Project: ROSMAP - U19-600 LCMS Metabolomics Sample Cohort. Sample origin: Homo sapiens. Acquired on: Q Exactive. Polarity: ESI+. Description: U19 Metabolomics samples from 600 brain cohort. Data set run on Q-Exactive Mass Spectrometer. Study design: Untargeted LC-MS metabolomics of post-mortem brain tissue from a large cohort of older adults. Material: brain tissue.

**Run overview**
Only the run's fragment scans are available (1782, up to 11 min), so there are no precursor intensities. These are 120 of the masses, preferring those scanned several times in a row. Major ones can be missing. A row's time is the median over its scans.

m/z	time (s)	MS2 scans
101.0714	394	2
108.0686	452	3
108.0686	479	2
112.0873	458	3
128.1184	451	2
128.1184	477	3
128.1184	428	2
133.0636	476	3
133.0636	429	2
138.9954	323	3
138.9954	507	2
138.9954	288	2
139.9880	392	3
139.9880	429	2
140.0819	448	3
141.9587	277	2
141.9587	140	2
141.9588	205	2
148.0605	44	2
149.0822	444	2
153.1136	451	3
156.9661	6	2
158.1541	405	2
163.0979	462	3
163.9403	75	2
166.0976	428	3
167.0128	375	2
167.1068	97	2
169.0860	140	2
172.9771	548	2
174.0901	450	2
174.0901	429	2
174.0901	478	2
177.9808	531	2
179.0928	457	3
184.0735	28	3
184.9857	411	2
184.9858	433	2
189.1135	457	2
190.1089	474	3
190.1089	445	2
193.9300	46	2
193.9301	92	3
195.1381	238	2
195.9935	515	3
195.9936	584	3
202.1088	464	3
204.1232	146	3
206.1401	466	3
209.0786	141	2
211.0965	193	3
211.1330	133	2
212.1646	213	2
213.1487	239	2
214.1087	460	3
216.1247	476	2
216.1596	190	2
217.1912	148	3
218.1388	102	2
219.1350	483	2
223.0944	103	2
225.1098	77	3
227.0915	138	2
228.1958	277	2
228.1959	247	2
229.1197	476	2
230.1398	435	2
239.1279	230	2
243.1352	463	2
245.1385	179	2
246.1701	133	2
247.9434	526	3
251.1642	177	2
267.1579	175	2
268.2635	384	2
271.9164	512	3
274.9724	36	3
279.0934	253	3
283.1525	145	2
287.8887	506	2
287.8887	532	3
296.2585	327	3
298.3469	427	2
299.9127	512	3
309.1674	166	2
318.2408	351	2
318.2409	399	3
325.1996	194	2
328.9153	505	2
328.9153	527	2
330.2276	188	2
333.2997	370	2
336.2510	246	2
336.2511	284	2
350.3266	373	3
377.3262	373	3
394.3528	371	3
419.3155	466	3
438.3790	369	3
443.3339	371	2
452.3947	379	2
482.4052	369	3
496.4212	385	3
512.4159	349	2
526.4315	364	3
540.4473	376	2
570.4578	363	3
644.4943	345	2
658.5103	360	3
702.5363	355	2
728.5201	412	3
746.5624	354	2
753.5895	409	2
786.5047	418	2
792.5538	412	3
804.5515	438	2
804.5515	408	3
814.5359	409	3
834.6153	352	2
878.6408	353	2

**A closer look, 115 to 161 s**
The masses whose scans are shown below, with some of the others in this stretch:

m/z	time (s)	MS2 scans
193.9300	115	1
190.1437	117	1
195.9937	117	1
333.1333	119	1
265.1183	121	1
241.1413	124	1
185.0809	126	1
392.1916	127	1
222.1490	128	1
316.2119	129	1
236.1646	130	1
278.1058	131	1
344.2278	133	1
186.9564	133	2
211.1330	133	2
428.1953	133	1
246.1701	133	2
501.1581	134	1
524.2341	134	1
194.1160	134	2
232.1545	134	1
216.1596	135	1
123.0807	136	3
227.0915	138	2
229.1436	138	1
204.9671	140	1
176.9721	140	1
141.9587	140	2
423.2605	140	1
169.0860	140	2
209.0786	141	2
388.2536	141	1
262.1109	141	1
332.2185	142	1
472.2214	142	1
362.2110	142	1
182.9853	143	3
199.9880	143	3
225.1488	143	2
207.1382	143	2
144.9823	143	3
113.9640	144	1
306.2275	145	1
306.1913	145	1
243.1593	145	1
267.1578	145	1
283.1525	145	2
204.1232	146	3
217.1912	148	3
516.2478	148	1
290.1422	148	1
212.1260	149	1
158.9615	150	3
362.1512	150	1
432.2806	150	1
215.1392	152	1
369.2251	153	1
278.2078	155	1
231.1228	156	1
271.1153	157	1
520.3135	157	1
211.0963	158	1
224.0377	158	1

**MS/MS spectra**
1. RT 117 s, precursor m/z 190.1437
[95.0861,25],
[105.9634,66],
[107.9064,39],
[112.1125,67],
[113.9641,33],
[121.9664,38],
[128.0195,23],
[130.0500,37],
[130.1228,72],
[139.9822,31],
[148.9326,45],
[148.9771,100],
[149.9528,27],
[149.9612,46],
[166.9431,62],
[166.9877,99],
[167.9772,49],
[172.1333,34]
C9H20NO3+; most likely C9H19NO3 as [M+H]+. No structure assigned. Much of the strong signal is not assigned to this ion.

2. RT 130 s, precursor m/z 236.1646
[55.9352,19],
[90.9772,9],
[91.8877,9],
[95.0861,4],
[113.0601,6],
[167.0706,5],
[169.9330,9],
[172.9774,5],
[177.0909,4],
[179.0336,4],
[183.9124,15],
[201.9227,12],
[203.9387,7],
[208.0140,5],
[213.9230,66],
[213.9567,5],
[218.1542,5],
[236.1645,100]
Tentative composition C14H22NO2+. May be an in-source fragment. Much of the strong signal is not assigned to this ion.

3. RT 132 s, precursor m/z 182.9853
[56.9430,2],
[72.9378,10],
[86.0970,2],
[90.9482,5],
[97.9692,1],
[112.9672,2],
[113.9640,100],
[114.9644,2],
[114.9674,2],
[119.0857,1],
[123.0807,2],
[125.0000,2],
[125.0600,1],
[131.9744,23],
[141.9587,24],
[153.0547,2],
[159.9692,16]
Reads as inorganic or metal-containing ion. Estimated probability 0.80.

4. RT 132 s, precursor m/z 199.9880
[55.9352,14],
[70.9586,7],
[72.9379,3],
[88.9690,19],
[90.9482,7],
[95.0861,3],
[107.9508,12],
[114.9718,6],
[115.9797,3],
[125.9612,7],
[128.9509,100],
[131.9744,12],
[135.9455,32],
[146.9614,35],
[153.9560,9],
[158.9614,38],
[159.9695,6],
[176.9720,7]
Reads as inorganic or metal-containing ion. Estimated probability 0.80.

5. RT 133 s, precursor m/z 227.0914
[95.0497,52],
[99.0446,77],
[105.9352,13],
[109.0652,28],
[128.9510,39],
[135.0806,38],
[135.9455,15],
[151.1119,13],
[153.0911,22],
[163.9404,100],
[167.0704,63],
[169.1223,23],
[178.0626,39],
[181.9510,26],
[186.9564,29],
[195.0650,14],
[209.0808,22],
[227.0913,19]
Tentative composition C11H15O5+. Estimated probability 0.87.
Fragment ions:
- 95.0497 C6H7O+ (loss of C5H8O4)
- 99.0446 C5H7O2+ (loss of C6H8O3)
- 109.0652 C7H9O+ (loss of C4H6O4)
- 135.0806 C9H11O+ (loss of C2H4O4)
- 153.0911 C9H13O2+ (loss of C2H2O3)
- 167.0704 C9H11O3+ (loss of C2H4O2)
- 178.0626 C10H10O3+•
- 195.0650 C10H11O4+ (loss of CH4O)
- 209.0808 C11H13O4+ (loss of H2O)
- 227.0913 C11H15O5+ (precursor)

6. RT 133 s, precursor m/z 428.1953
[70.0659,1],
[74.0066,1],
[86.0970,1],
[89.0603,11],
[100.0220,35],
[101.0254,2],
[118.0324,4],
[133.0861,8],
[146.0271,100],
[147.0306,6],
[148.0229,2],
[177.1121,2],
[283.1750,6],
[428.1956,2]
C17H34NO9S+; most likely C17H33NO9S as [M+H]+. No structure assigned. Estimated probability 0.85.
Chance of each structure for C17H33NO9S [M+H]+:
- O=C(O)C1CSC(COCCOCCOCCOCCOCCOCCO)N1 (in silico), p=0.22
- not listed, p=0.78
Fragment ions:
- 89.0603 C4H9O2+
- 100.0220 C4H6NS+
- 118.0324 C4H8NOS+
- 133.0861 C6H13O3+
- 146.0271 C5H8NO2S+
- 428.1956 C17H34NO9S+ (precursor)

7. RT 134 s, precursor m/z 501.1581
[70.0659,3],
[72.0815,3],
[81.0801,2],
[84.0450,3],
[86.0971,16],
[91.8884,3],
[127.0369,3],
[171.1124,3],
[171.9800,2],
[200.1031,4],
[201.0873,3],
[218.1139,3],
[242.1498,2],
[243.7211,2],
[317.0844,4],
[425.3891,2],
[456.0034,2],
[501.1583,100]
Fragments with one fitting formula: 86.0971 C5H12N+, 84.0450 C4H6NO+, 72.0815 C4H10N+. Often a marker: 86.0971 (leucine or isoleucine immonium), 84.0450 (glutamate or glutamine fragment); isomers are possible.

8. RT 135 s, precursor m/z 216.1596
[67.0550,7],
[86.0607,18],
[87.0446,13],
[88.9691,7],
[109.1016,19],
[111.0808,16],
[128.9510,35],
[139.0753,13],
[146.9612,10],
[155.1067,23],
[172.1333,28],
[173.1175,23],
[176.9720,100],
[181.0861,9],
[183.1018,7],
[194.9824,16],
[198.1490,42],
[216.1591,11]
C11H22NO3+; most likely C11H21NO3 as [M+H]+. No structure assigned. Estimated probability 0.82.
Fragment ions:
- 67.0550 C5H7+ (loss of C6H15NO3)
- 86.0607 C4H8NO+ (loss of C7H14O2)
- 87.0446 C4H7O2+ (loss of C7H15NO)
- 109.1016 C8H13+ (loss of C3H9NO3)
- 111.0808 C7H11O+ (loss of C4H11NO2)
- 139.0753 C8H11O2+
- 155.1067 C9H15O2+ (loss of C2H7NO)
- 172.1333 C9H18NO2+ (loss of C2H4O)
- 173.1175 C9H17O3+ (loss of C2H5N)
- 198.1490 C11H20NO2+ (loss of H2O)
- 216.1591 C11H22NO3+ (precursor)

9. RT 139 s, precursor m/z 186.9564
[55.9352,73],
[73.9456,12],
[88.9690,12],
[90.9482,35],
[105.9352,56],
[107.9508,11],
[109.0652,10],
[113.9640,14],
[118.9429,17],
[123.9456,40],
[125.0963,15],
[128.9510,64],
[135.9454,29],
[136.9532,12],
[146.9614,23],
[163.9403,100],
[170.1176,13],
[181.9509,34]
Reads as inorganic or metal-containing ion. Estimated probability 0.80.

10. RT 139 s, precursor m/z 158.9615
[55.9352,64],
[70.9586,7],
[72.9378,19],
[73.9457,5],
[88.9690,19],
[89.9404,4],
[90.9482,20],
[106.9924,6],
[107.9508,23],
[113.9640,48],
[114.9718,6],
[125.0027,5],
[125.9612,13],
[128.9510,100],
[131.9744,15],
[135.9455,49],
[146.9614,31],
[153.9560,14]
Reads as salt cluster ion. Estimated probability 0.80.

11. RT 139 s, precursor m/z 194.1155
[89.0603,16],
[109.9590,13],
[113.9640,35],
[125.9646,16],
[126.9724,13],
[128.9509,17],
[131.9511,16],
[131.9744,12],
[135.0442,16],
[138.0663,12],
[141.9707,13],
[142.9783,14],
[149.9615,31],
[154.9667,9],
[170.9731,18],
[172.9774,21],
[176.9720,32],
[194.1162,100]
Reads as inorganic or metal-containing ion. Estimated probability 0.80.

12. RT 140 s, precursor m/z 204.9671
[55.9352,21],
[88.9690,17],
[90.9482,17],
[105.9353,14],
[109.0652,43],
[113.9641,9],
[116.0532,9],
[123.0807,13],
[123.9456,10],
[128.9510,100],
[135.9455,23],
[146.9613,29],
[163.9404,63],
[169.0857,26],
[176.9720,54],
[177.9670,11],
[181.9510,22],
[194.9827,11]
Reads as inorganic or metal-containing ion. Estimated probability 0.80.

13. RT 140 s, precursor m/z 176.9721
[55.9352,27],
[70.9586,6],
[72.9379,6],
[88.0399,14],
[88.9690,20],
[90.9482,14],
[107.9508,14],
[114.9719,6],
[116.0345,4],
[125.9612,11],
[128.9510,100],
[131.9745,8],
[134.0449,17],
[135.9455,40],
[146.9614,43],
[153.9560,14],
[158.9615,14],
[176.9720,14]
Reads as inorganic or metal-containing ion. Estimated probability 0.80.

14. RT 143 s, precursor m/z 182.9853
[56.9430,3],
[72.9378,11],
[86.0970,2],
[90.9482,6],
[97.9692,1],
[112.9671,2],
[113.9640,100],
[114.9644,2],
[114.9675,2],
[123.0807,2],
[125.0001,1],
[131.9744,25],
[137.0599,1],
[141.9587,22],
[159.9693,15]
Reads as inorganic or metal-containing ion. Estimated probability 0.80.

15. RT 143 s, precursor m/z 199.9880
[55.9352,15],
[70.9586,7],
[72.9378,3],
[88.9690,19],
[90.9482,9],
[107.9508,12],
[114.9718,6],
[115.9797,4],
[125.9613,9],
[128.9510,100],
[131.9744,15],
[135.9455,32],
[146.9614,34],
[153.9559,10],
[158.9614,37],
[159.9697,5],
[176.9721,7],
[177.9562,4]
Reads as inorganic or metal-containing ion. Estimated probability 0.80.

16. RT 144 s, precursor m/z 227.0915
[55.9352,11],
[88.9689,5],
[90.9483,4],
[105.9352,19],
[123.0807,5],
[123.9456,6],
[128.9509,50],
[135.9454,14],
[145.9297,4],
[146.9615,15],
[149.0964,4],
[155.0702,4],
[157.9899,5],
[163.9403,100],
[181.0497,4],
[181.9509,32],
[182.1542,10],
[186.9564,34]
Tentative composition C11H15O5+. Much of the strong signal is not assigned to this ion.

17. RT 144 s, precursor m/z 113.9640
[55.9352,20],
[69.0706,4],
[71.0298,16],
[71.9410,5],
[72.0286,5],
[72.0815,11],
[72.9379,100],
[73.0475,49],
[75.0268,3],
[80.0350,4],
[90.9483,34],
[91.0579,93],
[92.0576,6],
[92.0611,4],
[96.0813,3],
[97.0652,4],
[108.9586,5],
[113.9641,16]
Likely iron adduct ion: FeC2H4NO+. Estimated probability 0.97.

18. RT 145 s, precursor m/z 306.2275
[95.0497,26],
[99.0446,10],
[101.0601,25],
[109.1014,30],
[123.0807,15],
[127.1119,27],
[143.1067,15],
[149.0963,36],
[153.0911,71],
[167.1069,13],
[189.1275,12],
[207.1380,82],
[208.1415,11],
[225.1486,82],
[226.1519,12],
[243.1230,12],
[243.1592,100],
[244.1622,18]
C15H32NO5+; most likely C15H28O5 as [M+NH4]+. No structure assigned. Estimated probability 0.85.
Fragment ions:
- 95.0497 C6H7O+
- 99.0446 C5H7O2+
- 101.0601 C5H9O2+
- 109.1014 C8H13+
- 123.0807 C8H11O+
- 127.1119 C8H15O+ (loss of C7H17NO4)
- 143.1067 C8H15O2+ (loss of C7H17NO3)
- 149.0963 C10H13O+
- 153.0911 C9H13O2+
- 167.1069 C10H15O2+
- 189.1275 C13H17O+
- 207.1380 C13H19O2+
- 225.1486 C13H21O3+
- 243.1592 C13H23O4+

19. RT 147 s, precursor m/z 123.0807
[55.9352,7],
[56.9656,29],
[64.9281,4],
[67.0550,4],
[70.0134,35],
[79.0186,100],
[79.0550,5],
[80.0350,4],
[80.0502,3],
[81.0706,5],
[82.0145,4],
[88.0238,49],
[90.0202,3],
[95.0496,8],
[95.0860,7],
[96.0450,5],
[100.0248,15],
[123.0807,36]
C8H11O+; most likely C8H10O as [M+H]+. No structure assigned.

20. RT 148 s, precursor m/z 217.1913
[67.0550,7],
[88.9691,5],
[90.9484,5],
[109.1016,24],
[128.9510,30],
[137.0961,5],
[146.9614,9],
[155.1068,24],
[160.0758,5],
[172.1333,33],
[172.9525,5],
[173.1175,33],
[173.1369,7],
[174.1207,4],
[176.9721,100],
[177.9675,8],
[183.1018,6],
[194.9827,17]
Tentative composition C11H25N2O2+. This ion alone may not settle the call. Much of the strong signal is not assigned to this ion.

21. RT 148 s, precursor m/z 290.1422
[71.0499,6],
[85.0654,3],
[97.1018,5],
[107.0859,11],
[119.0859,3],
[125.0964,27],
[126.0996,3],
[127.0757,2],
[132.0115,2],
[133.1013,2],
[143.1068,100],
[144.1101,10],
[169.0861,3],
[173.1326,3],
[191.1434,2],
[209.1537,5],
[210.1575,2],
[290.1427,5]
Ranked ion formulas (unconfirmed): C13H24NO4S+, score 0.79. The first would be C13H23NO4S as [M+H]+. If C13H24NO4S+: fragment formulas: 209.1537 C13H21O2+, 143.1068 C8H15O2+, 125.0964 C8H13O+, 107.0859 C8H11+, 97.1018 C7H13+, 71.0499 C4H7O+.

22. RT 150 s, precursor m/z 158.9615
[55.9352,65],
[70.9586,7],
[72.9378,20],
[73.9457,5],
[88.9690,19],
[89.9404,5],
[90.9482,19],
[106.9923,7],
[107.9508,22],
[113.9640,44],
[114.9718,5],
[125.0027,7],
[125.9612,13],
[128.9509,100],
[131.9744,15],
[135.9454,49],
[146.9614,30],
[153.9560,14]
Reads as salt cluster ion. Estimated probability 0.80.

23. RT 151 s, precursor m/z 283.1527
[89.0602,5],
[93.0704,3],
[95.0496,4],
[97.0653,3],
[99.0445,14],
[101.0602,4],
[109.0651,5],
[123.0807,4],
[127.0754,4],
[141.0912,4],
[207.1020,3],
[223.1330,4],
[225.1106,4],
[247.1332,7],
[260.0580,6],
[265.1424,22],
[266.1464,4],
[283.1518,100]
Tentative composition C13H24NaO5+. A better scan would help confirm this. Estimated probability 0.69.
Fragment ions:
- 89.0602 C4H9O2+ (loss of C9H15NaO3)
- 93.0704 C7H9+
- 95.0496 C6H7O+
- 97.0653 C6H9O+ (loss of C7H15NaO4)
- 99.0445 C5H7O2+ (loss of C8H17NaO3)
- 101.0602 C5H9O2+ (loss of C8H15NaO3)
- 109.0651 C7H9O+
- 123.0807 C8H11O+
- 127.0754 C7H11O2+ (loss of C6H13NaO3)
- 141.0912 C8H13O2+ (loss of C5H11NaO3)
- 223.1330 C13H19O3+
- 225.1106 C10H18NaO4+ (loss of C3H6O)
- 265.1424 C13H22NaO4+ (loss of H2O)
- 283.1518 C13H24NaO5+ (precursor)

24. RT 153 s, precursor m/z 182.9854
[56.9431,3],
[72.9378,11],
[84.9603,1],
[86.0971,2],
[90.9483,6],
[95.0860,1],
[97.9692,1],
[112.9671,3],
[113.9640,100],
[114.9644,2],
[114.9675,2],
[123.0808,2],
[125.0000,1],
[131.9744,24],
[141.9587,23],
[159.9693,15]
Reads as inorganic or metal-containing ion. Estimated probability 0.80.

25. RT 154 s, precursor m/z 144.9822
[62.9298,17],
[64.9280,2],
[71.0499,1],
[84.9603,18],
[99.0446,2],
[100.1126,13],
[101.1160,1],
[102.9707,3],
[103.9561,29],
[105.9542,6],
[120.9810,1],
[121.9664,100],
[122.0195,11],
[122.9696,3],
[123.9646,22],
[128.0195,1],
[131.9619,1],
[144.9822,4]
Reads as inorganic or metal-containing ion. Estimated probability 0.80.

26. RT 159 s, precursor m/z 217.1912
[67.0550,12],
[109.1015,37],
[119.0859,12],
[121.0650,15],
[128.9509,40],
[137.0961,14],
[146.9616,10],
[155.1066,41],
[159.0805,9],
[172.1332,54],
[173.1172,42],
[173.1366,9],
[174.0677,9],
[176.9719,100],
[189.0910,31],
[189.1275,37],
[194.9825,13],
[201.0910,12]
Tentative composition C11H25N2O2+. This ion alone may not settle the call. Much of the strong signal is not assigned to this ion.

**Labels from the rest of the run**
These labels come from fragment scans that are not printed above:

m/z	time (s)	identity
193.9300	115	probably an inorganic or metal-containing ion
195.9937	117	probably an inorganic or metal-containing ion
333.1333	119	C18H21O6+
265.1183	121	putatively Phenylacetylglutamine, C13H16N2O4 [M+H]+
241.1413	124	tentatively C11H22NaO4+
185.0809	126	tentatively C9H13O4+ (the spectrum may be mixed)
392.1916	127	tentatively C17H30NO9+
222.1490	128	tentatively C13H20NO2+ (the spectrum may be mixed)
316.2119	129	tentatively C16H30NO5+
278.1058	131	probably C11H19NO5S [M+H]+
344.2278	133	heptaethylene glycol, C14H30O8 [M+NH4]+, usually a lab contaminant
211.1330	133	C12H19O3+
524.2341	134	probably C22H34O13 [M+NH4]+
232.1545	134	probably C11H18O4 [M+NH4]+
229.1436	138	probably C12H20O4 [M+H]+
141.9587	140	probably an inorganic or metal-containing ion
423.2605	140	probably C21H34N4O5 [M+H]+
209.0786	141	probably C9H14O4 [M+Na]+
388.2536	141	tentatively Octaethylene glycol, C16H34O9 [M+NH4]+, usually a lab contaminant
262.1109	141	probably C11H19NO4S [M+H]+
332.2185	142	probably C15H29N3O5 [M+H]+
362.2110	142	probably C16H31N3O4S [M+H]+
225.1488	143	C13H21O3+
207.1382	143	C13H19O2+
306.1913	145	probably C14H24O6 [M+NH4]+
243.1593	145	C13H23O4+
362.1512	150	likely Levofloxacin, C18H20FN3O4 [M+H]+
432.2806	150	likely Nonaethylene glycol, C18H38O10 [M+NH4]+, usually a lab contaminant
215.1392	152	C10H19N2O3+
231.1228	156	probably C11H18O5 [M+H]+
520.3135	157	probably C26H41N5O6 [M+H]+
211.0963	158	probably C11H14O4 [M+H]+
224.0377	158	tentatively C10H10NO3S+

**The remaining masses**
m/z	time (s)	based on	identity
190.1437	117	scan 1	probably C9H19NO3 [M+H]+ (the spectrum may be mixed)
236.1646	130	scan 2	tentatively C14H22NO2+ (the spectrum may be mixed)
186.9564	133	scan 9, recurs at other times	probably an inorganic or metal-containing ion (perhaps background, or a peak's tail)
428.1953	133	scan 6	probably C17H33NO9S [M+H]+
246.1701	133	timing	probably [M+NH4]+ of the molecule that gives 229.1436 (C12H20O4)
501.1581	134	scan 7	no label
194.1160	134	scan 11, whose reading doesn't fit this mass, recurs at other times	no label (perhaps background, or a peak's tail)
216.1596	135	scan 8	probably C11H21NO3 [M+H]+
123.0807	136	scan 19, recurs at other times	probably C8H10O [M+H]+ (perhaps background, or a peak's tail)
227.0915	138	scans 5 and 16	tentatively C11H15O5+
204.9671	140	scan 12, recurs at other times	probably an inorganic or metal-containing ion (perhaps background, or a peak's tail)
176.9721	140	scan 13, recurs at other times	probably an inorganic or metal-containing ion (perhaps background, or a peak's tail)
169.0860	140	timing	probably [M+H-H2O]+ of the molecule that gives 209.0786 (C9H14O4)
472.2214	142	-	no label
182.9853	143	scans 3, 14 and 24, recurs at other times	probably an inorganic or metal-containing ion (perhaps background, or a peak's tail)
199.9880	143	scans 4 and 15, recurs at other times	probably an inorganic or metal-containing ion (perhaps background, or a peak's tail)
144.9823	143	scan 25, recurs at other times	probably an inorganic or metal-containing ion (perhaps background, or a peak's tail)
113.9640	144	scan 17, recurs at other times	probably an iron adduct ion (perhaps background, or a peak's tail)
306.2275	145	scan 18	probably C15H28O5 [M+NH4]+
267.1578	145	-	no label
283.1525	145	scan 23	tentatively C13H24NaO5+
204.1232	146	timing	probably [M+NH4]+ of the molecule that gives 209.0786 (C9H14O4)
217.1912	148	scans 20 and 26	tentatively C11H25N2O2+ (the spectrum may be mixed)
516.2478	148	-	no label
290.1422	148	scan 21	no label
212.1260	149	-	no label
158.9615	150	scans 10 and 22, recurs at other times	probably a salt cluster ion (perhaps background, or a peak's tail)
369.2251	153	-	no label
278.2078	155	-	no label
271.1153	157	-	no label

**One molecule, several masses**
- At 138 s, 2 masses probably come from one molecule, C12H20O4: 229.1436 [M+H]+ and 246.1701 [M+NH4]+.
- At 141 s, 3 masses probably come from one molecule, C9H14O4: 209.0786 [M+Na]+, 204.1232 [M+NH4]+ and 169.0860 [M+H-H2O]+.